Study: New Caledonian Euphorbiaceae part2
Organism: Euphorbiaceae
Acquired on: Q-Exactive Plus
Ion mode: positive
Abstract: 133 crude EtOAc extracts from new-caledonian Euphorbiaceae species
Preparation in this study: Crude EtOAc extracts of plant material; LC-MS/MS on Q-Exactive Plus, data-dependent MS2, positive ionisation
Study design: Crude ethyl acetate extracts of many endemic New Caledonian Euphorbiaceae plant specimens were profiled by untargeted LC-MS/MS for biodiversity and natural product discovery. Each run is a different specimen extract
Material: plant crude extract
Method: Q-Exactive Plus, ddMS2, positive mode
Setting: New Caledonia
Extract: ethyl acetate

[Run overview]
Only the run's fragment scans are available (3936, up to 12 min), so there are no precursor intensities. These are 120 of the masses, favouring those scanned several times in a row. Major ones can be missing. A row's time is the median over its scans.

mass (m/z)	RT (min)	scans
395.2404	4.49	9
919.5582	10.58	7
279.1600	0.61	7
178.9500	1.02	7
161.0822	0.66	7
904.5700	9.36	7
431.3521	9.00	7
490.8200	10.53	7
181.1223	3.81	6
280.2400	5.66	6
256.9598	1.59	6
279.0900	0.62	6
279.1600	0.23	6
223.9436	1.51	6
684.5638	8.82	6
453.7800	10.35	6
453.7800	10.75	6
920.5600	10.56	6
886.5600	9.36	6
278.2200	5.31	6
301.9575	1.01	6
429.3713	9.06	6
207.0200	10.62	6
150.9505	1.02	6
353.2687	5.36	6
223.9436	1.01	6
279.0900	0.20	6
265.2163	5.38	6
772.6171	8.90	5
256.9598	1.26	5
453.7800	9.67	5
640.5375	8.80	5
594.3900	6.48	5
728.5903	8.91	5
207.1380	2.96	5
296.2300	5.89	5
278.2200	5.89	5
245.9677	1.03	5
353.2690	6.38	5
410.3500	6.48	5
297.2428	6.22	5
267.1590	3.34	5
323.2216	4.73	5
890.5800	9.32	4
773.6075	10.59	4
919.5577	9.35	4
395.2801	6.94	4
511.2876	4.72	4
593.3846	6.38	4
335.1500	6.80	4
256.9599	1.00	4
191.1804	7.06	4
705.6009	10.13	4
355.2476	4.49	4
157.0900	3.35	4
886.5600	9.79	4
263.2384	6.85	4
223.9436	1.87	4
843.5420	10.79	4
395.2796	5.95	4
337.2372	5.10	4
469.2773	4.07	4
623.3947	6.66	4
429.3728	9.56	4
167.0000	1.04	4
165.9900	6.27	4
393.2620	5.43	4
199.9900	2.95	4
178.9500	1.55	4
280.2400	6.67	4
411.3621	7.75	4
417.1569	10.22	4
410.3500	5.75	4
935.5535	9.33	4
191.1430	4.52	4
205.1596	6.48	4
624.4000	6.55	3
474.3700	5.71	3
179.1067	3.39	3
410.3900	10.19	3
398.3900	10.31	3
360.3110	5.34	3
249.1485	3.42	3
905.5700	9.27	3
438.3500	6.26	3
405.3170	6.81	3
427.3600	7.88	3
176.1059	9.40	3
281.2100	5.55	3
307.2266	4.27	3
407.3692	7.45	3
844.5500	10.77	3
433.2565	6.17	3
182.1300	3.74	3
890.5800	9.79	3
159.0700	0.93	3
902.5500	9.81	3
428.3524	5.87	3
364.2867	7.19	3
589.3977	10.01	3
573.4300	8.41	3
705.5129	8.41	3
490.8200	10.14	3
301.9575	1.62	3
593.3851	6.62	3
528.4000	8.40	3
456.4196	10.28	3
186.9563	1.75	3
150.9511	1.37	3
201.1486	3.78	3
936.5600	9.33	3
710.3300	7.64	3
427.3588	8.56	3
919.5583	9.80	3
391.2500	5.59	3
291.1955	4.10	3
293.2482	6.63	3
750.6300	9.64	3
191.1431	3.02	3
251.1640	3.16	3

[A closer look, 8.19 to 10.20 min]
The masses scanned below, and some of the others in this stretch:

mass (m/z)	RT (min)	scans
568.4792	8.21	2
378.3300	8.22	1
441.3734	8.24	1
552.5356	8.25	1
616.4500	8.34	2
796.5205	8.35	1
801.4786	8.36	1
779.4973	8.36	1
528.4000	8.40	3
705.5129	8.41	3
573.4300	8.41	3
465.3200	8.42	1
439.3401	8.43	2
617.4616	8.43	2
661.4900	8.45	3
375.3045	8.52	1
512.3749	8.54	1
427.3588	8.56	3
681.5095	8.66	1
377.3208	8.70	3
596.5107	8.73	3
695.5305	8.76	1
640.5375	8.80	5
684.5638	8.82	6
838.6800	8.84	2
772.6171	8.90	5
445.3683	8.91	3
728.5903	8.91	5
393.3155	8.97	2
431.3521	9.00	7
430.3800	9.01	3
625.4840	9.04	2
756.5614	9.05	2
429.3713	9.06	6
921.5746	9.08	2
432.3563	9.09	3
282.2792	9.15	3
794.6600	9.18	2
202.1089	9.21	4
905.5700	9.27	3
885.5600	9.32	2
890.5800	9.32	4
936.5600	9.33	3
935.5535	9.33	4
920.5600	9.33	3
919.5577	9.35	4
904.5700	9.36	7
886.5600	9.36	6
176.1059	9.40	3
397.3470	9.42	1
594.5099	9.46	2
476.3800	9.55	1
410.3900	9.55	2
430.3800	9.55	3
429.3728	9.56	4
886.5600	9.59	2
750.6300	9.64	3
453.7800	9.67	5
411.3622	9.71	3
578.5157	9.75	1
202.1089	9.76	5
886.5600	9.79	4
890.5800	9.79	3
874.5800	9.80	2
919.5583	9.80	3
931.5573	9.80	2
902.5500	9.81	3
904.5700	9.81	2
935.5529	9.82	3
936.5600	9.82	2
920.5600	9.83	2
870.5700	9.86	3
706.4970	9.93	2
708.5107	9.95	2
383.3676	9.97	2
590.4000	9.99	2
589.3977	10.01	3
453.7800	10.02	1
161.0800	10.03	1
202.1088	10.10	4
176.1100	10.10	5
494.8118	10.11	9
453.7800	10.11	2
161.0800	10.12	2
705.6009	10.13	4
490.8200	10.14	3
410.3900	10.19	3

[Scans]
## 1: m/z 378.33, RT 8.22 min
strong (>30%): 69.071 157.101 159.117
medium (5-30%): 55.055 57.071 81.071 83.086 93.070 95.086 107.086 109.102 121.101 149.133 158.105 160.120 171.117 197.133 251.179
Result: Fragments with one fitting formula: 159.117 C12H15+, 157.101 C12H13+, 83.086 C6H11+, 81.071 C6H9+, 69.071 C5H9+. No formula scored well. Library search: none.

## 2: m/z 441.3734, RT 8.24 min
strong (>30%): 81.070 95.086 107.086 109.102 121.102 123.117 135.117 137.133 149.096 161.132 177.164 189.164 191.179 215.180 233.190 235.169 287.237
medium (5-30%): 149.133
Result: [M+H]+ of 11-oxo-alpha-amyrin (C30H48O2); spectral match. CC1CCC2(C)CCC3(C)C(=CC(=O)C4C5(C)CCC(O)C(C)(C)C5CCC43C)C2C1C. Belongs to Lipids and lipid-like molecules > Prenol lipids.

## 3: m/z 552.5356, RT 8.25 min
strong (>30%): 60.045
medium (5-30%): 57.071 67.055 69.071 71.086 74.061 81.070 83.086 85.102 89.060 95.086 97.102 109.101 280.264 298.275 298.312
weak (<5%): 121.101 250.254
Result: Fragments with one fitting formula: 95.086 C7H11+, 89.060 C4H9O2+, 81.070 C6H9+, 60.045 C2H6NO+, 57.071 C4H9+. No formula scored well. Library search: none.

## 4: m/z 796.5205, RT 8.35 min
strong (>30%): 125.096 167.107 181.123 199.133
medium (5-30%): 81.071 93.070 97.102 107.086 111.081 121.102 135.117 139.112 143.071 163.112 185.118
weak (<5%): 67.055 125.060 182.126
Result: C43H70O12, seen as [M+NH4]+. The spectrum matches Trinactin, CC1C(=O)OC(C)CC2CCC(O2)C(C)C(=O)OC(CC)CC2CCC(O2)C(C)C(=O)OC(CC)CC2CCC(O2)C(C)C(=O)OC(CC)CC2CCC1O2 (MSI level 2). (Phenylpropanoids and polyketides / Macrolides and analogues)

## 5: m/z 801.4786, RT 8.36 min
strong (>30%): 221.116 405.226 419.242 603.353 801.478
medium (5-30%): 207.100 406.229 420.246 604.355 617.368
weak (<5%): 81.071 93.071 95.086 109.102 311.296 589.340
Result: Appears at about the same time as scan 4, and together they fit one molecule, C43H70O12, as [M+NH4]+ there and [M+Na]+ here. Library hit: Trinactin; C43H70O12; [M+Na]+; O1C(=O)C(C)C2CCC(CC(CC)OC(=O)C(C)C3CCC(CC(C)OC(=O)C(C)C4CCC(CC(CC)OC(=O)C(C)C5CCC(CC1CC)O5)O4)O3)O2. Belongs to Phenylpropanoids and polyketides > Macrolides and analogues.

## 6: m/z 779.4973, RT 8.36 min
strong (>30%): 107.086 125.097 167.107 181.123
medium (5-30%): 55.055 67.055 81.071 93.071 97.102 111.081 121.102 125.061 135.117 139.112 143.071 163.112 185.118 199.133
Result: Level 3: C43H70O12 | [M+H]+ | Trinactin or isomer | CCC1CC2CCC(O2)C(C)C(=O)OC(CC)CC2CCC(O2)C(C)C(=O)OC(CC)CC2CCC(O2)C(C)C(=O)OC(C)CC2CCC(O2)C(C)C(=O)O1. Compound class: Phenylpropanoids and polyketides / Macrolides and analogues.

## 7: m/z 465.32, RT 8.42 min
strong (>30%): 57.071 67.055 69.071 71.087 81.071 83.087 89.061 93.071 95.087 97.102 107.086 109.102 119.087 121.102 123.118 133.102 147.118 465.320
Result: Fragments with one fitting formula: 109.102 C8H13+, 95.087 C7H11+, 89.061 C4H9O2+, 81.071 C6H9+, 57.071 C4H9+. No formula scored well. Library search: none.

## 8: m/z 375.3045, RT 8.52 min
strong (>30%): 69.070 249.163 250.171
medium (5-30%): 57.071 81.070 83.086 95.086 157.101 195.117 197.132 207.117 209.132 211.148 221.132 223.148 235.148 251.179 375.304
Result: Fragments with one fitting formula: 157.101 C12H13+, 83.086 C6H11+, 81.070 C6H9+, 69.070 C5H9+, 57.071 C4H9+. No formula scored well. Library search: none.

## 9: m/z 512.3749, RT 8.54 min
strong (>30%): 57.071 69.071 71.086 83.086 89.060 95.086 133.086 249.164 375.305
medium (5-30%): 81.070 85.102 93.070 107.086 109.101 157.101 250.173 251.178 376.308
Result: Fragments with one fitting formula: 89.060 C4H9O2+, 83.086 C6H11+, 71.086 C5H11+, 69.071 C5H9+, 57.071 C4H9+. No formula scored well. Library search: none.

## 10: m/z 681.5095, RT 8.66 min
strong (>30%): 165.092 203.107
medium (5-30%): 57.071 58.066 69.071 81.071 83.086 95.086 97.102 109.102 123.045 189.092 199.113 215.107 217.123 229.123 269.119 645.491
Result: Fragments with one fitting formula: 123.045 C7H7O2+, 95.086 C7H11+, 83.086 C6H11+, 81.071 C6H9+, 69.071 C5H9+. No formula scored well. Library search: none.

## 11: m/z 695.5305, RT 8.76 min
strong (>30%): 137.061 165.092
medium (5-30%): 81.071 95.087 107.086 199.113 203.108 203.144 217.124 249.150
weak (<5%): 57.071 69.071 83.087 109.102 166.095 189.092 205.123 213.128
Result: Fragments with one fitting formula: 107.086 C8H11+, 95.087 C7H11+, 81.071 C6H9+. No formula scored well. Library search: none.

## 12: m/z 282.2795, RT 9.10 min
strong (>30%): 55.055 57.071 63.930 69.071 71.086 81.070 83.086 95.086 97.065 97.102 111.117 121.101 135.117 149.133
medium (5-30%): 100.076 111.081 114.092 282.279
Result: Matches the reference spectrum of FA 18:1 amide: C18H35NO, ion [M+H]+. Double-bond position and branching are not determined. Compound class: fatty acid amide.

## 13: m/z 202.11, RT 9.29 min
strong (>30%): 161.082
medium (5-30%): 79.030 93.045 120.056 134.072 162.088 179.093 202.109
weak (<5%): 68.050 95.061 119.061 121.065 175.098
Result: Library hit: Zeatin; C10H13N5O; [M+H-H2O]+; CC(=CCNc1ncnc2[nH]cnc12)CO. A positional isomer or stereoisomer could give the same spectrum. (Imidazopyrimidines)

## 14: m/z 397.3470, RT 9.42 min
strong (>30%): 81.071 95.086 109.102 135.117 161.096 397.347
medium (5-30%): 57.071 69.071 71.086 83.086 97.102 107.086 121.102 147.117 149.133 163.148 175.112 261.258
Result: C28H44O, [M+H]+: ergocalciferol or an isomer (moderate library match). C=C1CCC(O)CC1=CC=C1CCCC2(C)C1CCC2C(C)C=CC(C)C(C)C. Compound class: Steroids and steroid derivatives.

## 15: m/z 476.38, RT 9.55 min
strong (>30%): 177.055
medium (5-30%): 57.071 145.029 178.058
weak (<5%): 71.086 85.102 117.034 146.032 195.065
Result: Best ion formula, uncertain: C30H51O4+. What was isolated is the M+1 isotope of that ion.

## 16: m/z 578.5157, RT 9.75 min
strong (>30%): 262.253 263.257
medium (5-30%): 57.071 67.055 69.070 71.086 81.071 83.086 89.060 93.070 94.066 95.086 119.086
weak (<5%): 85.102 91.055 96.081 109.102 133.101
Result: Fragments with one fitting formula: 119.086 C9H11+, 95.086 C7H11+, 94.066 C6H8N+, 81.071 C6H9+, 57.071 C4H9+. No formula scored well. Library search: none.

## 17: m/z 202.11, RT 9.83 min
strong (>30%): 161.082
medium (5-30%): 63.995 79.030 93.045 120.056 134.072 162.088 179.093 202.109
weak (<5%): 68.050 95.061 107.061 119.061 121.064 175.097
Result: Level 2: Zeatin | C10H13N5O | [M+H-H2O]+ | CC(=CCNc1ncnc2[nH]cnc12)CO. (Imidazopyrimidines)

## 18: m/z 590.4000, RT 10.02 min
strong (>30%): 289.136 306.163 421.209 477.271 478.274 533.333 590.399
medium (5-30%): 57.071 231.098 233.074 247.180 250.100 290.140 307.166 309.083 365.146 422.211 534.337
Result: Tentatively CCCCCCCCSc1nc(Nc2cc(C(C)(C)C)c(O)c(C(C)(C)C)c2)nc(SCCCCCCCC)n1 (C33H56N4OS2, [M+H]+). Class: Thioethers. What was isolated is the M+1 isotope of that ion.

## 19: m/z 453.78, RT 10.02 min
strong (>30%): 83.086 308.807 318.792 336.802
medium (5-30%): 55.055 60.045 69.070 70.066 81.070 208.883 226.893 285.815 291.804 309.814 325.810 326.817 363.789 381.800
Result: Reads as inorganic or metal-containing ion.

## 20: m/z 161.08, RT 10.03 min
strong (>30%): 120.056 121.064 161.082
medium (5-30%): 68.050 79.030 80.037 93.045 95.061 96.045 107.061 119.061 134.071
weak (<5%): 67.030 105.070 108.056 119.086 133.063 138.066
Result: Fragments with one fitting formula: 96.045 C5H6NO+, 95.061 C5H7N2+, 93.045 C5H5N2+, 79.030 C4H3N2+, 68.050 C4H6N+. No formula scored well. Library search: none.

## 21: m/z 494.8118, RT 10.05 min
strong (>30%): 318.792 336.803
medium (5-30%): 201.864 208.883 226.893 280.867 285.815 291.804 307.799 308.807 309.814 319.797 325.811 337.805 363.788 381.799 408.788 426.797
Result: Reads as inorganic or metal-containing ion.

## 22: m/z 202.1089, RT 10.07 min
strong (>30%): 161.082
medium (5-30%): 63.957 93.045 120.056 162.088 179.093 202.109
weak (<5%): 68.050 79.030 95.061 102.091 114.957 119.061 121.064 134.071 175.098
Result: Fragments with one fitting formula: 120.056 C6H6N3+, 93.045 C5H5N2+. No formula scored well. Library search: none.

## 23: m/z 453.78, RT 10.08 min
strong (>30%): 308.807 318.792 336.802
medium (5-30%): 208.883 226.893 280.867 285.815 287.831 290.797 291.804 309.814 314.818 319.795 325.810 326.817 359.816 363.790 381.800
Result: Reads as inorganic or metal-containing ion.

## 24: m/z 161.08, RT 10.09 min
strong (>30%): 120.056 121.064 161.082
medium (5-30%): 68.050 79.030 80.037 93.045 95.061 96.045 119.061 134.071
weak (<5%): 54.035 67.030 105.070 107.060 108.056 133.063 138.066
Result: Fragments with one fitting formula: 107.060 C6H7N2+, 95.061 C5H7N2+, 93.045 C5H5N2+, 79.030 C4H3N2+, 68.050 C4H6N+. No formula scored well. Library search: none.

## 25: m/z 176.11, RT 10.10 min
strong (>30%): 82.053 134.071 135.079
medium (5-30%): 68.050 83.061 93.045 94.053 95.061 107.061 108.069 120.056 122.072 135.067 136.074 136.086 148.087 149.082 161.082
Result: No formula scored well. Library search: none.

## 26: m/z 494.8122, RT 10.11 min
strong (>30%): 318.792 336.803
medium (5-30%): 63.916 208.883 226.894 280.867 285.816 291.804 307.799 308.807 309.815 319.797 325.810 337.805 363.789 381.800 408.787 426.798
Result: Reads as inorganic or metal-containing ion.

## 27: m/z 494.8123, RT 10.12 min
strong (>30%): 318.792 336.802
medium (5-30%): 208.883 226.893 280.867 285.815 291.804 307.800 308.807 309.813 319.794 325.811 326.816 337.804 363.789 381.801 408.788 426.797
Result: Reads as inorganic or metal-containing ion.

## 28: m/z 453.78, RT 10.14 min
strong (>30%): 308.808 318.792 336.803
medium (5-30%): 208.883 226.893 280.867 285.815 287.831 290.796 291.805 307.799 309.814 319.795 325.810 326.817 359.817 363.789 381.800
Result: Reads as inorganic or metal-containing ion.

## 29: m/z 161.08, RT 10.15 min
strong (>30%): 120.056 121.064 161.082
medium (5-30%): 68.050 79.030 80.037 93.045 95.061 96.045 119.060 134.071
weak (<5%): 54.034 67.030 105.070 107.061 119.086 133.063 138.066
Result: Fragments with one fitting formula: 96.045 C5H6NO+, 95.061 C5H7N2+, 93.045 C5H5N2+, 79.030 C4H3N2+, 68.050 C4H6N+. No formula scored well. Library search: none.

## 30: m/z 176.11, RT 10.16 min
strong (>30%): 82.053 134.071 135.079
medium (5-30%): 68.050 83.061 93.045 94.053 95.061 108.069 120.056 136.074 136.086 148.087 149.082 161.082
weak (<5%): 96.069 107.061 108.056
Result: No formula scored well. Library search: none.

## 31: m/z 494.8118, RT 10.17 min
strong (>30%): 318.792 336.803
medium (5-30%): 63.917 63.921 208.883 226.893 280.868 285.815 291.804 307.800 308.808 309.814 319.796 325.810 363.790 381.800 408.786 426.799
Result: Reads as inorganic or metal-containing ion.

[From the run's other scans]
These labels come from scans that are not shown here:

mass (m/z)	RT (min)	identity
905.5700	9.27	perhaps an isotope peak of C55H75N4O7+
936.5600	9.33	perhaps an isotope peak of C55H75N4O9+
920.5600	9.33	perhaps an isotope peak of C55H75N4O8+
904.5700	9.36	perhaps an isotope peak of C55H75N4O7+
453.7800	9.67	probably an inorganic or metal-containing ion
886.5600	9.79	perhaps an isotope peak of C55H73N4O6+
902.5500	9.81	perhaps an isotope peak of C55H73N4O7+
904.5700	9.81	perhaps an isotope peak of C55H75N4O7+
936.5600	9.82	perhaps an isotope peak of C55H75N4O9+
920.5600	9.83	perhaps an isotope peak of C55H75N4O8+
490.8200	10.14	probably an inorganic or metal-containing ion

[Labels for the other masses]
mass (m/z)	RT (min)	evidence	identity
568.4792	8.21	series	probably a PEG-type polymer or detergent, in a series 44.026 Da apart in neutral mass
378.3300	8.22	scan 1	no label
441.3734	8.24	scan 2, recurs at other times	putatively 11-oxo-alpha-amyrin, C30H48O2 [M+H]+ (perhaps background, or a peak's tail)
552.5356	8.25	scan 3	no label
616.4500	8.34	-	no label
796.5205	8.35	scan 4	putatively Trinactin, C43H70O12 [M+NH4]+
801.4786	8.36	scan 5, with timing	probably [M+Na]+ of the molecule that gives 796.5205 (putatively Trinactin)
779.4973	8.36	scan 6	tentatively Trinactin or an isomer, C43H70O12 [M+H]+
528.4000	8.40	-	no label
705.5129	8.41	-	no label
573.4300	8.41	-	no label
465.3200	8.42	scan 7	no label
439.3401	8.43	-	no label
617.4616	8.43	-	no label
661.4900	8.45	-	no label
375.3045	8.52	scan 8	no label
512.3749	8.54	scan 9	no label
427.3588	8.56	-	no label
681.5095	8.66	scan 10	no label
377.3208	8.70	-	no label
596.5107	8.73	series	probably a PEG-type polymer or detergent, in a series 44.026 Da apart in neutral mass
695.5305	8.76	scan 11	no label
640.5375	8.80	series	probably a PEG-type polymer or detergent, in a series 44.026 Da apart in neutral mass
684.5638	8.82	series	probably a PEG-type polymer or detergent, in a series 44.026 Da apart in neutral mass
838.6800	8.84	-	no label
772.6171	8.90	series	probably a PEG-type polymer or detergent, in a series 44.026 Da apart in neutral mass
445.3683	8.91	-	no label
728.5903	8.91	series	probably a PEG-type polymer or detergent, in a series 44.026 Da apart in neutral mass
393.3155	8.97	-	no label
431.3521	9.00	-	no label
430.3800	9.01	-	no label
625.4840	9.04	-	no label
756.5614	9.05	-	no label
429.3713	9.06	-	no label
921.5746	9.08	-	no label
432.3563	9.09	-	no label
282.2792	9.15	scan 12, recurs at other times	putatively FA 18:1 amide, C18H35NO [M+H]+, usually a lab contaminant (perhaps background, or a peak's tail)
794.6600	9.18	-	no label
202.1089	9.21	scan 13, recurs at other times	putatively Zeatin, C10H13N5O [M+H-H2O]+ (perhaps background, or a peak's tail)
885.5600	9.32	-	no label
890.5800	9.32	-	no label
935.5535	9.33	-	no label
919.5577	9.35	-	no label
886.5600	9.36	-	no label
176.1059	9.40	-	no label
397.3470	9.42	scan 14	tentatively ergocalciferol or an isomer, C28H44O [M+H]+
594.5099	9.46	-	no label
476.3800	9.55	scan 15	perhaps an isotope peak of C30H51O4+
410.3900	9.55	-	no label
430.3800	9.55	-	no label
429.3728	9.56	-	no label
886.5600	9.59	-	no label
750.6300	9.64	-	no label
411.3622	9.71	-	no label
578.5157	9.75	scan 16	no label
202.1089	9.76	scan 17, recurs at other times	putatively Zeatin, C10H13N5O [M+H-H2O]+ (perhaps background, or a peak's tail)
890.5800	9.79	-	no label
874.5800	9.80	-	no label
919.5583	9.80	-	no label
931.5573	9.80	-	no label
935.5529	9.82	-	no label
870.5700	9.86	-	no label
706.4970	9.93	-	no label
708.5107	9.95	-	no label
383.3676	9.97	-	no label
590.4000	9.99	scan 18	perhaps an isotope peak of C33H57N4OS2+
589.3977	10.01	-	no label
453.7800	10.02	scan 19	probably an inorganic or metal-containing ion
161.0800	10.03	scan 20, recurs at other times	no label (perhaps background, or a peak's tail)
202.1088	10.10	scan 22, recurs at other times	no label (perhaps background, or a peak's tail)
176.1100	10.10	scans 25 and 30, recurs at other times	no label (perhaps background, or a peak's tail)
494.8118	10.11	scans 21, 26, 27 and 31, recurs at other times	probably an inorganic or metal-containing ion (perhaps background, or a peak's tail)
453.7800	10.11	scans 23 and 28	probably an inorganic or metal-containing ion
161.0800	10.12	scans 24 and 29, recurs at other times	no label (perhaps background, or a peak's tail)
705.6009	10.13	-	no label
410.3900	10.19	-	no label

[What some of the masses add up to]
- At 8.35 min, 2 masses probably come from one molecule, putatively Trinactin (C43H70O12): 796.5205 [M+NH4]+ and 801.4786 [M+Na]+.